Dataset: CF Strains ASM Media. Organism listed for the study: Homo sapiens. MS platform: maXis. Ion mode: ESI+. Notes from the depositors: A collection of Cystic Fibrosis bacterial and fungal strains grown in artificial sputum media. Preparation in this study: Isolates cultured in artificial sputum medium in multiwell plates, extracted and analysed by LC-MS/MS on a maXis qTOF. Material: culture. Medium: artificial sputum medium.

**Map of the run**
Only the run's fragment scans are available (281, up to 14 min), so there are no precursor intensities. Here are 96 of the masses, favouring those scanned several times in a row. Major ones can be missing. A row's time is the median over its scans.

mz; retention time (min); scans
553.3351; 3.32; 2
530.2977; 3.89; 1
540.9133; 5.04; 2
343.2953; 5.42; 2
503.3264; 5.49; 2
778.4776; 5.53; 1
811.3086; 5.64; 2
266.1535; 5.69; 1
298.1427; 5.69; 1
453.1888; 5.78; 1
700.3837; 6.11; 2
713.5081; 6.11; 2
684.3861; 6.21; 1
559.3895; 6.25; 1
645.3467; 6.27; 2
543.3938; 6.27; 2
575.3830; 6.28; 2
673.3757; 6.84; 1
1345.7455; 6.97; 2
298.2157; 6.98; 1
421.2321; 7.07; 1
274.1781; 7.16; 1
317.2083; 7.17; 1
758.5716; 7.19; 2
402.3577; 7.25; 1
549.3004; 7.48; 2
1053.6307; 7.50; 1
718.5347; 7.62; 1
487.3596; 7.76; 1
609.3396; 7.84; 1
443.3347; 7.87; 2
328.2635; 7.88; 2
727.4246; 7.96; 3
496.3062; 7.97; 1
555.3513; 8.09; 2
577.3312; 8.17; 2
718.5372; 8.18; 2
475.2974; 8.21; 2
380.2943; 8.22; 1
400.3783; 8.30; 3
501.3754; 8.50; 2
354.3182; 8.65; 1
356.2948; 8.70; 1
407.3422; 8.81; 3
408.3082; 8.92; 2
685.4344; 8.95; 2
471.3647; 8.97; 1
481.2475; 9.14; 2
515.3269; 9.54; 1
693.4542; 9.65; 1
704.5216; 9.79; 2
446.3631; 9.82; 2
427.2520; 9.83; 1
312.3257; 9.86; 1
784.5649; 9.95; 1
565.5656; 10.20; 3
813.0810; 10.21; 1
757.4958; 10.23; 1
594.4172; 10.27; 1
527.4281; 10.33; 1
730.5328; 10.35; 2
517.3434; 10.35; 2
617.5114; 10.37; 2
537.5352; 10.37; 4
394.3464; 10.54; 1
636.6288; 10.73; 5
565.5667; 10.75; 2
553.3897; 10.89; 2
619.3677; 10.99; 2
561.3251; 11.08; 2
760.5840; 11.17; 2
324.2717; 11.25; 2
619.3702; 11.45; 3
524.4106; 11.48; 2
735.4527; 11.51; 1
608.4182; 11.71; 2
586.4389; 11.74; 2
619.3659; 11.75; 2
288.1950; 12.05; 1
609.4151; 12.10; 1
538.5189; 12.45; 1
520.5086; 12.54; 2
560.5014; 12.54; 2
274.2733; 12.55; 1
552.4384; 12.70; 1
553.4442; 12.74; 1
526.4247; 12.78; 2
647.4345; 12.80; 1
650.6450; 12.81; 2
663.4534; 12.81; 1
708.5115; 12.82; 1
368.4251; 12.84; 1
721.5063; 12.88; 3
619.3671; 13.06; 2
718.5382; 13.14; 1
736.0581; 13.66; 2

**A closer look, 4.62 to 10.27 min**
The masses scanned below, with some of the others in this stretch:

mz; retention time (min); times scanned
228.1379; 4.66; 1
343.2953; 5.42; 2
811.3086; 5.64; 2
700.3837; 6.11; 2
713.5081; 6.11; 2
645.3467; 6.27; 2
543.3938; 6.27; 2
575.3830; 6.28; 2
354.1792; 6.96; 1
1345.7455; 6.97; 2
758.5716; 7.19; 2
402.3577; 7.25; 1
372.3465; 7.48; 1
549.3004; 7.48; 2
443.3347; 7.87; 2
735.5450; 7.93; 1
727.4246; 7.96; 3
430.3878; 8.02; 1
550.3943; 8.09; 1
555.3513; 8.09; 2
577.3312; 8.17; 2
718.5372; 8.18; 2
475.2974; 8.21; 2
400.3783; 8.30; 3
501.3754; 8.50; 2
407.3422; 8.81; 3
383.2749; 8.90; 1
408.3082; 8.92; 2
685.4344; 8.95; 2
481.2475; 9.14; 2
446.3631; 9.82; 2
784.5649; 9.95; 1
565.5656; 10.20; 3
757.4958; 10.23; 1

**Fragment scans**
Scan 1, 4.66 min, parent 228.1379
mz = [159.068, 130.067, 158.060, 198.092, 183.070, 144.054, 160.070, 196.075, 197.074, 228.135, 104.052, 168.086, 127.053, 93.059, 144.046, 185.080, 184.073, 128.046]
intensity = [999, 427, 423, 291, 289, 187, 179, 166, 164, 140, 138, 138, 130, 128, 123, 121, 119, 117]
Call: Composition C15H18NO+; not identified further. Some main peaks are unassigned, so the spectrum may be mixed.

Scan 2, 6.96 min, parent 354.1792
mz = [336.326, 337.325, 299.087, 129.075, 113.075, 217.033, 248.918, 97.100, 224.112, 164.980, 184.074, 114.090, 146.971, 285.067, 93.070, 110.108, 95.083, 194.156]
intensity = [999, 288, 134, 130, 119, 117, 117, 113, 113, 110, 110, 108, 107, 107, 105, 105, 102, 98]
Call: Small ions: 93.070 C7H9+. No confident formula. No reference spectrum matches.

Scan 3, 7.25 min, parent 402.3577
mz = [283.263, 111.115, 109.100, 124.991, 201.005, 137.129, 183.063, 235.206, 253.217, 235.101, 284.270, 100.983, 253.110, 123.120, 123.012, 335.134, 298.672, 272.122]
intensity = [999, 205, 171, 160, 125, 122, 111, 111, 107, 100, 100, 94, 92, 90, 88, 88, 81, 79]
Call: Tentative composition C23H48NO4+.
Fragment ions:
- m/z 283.263 C18H35O2+ loss of C5H13NO2
- m/z 109.100 C8H13+

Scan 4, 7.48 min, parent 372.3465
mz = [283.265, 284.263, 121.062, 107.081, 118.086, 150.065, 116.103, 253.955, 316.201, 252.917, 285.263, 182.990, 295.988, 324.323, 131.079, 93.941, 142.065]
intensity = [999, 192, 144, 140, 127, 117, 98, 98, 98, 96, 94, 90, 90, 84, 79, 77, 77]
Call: Tentative composition C22H46NO3+.
Fragment ions:
- m/z 283.265 C18H35O2+ loss of C4H11NO
- m/z 118.086 C5H12NO2+

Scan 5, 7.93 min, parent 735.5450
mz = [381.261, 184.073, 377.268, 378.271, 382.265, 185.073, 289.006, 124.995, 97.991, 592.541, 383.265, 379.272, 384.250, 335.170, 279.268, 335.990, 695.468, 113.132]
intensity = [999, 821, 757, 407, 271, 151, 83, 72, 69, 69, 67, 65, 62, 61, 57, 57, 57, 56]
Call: Tentative composition C42H76N2O6P+.

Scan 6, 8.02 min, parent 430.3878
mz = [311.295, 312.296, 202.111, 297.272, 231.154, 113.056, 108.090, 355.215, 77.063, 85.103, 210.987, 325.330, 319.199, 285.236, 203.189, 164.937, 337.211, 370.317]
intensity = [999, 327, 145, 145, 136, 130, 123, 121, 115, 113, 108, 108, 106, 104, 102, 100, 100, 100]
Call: Tentative composition C25H52NO4+. This scan alone may not settle the call. Some main peaks are unassigned, so the spectrum may be mixed.

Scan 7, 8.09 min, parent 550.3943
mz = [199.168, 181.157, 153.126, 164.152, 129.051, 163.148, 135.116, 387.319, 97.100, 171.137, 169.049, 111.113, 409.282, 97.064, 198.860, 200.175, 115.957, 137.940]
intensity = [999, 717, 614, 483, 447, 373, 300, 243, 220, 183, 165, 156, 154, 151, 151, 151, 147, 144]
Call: Tentative composition C28H56NO9+.

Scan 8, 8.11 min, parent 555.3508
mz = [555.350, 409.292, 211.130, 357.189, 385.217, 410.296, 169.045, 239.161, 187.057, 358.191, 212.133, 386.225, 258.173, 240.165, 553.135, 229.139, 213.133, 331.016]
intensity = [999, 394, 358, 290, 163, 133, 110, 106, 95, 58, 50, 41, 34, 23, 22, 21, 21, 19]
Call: Tentatively CCCCCCCCCC(CC(=O)O)OC(=O)CC(CCCCCCC)OC1OC(C)C(O)C(O)C1O or a related isomer (C28H52O9, [M+Na]+).
Possible structures for C28H52O9 [M+Na]+ (probability):
- CCCCCCCCCC(CC(=O)O)OC(=O)CC(CCCCCCC)OC1OC(C)C(O)C(O)C1O, p=40%
- CCCCCCCCCC(CC(=O)OC(CCCCCCC)CC(=O)O)OC1OC(C)C(O)C(O)C1O, p=15%
- not listed, p=45%
Fragment ions:
- m/z 555.350 C28H52NaO9+ (precursor)
- m/z 409.292 C22H42NaO5+ loss of C6H10O4
- m/z 385.217 C18H34NaO7+ loss of C10H18O2
- m/z 239.161 C12H24NaO3+
- m/z 211.130 C10H20NaO3+
- m/z 187.057 C6H12NaO5+

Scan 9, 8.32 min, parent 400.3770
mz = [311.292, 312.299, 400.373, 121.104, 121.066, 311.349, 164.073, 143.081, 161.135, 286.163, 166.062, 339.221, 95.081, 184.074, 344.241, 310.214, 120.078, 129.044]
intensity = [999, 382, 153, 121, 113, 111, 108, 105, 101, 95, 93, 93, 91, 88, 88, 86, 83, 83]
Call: Tentative composition C24H50NO3+. This scan alone may not settle the call.
Fragment ions:
- m/z 311.292 C20H39O2+ loss of C4H11NO
- m/z 121.066 C8H9O+

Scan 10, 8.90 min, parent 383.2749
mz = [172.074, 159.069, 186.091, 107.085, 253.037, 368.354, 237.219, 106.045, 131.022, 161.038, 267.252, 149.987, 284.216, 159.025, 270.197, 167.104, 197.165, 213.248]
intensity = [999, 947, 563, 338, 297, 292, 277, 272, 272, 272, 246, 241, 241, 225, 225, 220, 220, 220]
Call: Small ions: 107.085 C8H11+. No confident formula. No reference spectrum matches.

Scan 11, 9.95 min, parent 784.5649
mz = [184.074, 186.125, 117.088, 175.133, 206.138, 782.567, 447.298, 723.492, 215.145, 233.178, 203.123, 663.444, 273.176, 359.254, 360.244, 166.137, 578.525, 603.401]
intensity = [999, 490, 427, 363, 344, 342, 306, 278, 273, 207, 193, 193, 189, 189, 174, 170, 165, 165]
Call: Likely arachidonoyl monothiophosphatidylcholine, CCCCCC=CCC=CCC=CCC=CCCCC(=O)SC(COCCCCCCCCCCCCCCCC)COP(=O)(O)OCC[N+](C)(C)C or a close isomer (C44H83NO6PS, [M]+). This scan alone may not settle the call.
Fragment ions:
- m/z 215.145 C12H23OS+
- m/z 184.074 C5H15NO4P+
- m/z 175.133 C9H19O3+

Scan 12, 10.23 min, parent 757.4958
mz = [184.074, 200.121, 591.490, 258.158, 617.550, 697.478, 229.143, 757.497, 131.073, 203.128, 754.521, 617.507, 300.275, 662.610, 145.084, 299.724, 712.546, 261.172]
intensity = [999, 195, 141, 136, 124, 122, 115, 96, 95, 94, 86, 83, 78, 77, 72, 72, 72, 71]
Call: Neutral losses: C2H4O2 to 697.478. No confident formula. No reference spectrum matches.

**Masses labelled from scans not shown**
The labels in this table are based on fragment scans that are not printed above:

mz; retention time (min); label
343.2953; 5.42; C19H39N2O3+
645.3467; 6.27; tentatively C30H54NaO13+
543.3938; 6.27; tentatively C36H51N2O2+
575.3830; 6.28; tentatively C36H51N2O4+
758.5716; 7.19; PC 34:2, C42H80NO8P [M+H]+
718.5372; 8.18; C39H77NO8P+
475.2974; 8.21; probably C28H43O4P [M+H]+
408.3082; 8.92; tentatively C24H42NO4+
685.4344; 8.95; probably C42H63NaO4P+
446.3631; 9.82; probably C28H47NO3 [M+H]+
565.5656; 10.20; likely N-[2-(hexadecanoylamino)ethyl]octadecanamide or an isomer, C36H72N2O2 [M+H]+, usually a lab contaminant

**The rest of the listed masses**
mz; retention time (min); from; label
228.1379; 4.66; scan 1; probably C15H18NO+ (the spectrum may be mixed)
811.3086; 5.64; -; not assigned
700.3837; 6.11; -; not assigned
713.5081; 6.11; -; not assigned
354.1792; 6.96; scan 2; not assigned
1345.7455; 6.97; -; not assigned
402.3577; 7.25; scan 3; tentatively C23H48NO4+
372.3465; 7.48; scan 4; tentatively C22H46NO3+
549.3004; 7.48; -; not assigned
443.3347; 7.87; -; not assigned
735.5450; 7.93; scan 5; tentatively C42H76N2O6P+
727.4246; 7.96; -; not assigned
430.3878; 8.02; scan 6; tentatively C25H52NO4+ (the spectrum may be mixed)
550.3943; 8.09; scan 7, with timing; probably [M+NH4]+ of the molecule that gives 555.3513 (C28H52O9)
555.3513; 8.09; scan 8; tentatively CCCCCCCCCC(CC(=O)O)OC(=O)CC(CCCCCCC)OC1OC(C)C(O)C(O)C1O or an isomer, C28H52O9 [M+Na]+
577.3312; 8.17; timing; probably [M+2Na-H]+ of the molecule that gives 555.3513 (C28H52O9)
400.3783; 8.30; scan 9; tentatively C24H50NO3+
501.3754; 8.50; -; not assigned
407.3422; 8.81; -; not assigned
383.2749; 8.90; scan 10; not assigned
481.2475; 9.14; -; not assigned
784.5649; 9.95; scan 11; likely arachidonoyl monothiophosphatidylcholine or an isomer, C44H83NO6PS [M]+
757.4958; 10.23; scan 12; not assigned

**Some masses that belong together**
- At 8.09 min, 3 masses probably come from one molecule, tentatively CCCCCCCCCC(CC(=O)O)OC(=O)CC(CCCCCCC)OC1OC(C)C(O)C(O)C1O or an isomer (C28H52O9): 555.3513 [M+Na]+, 550.3943 [M+NH4]+ and 577.3312 [M+2Na-H]+.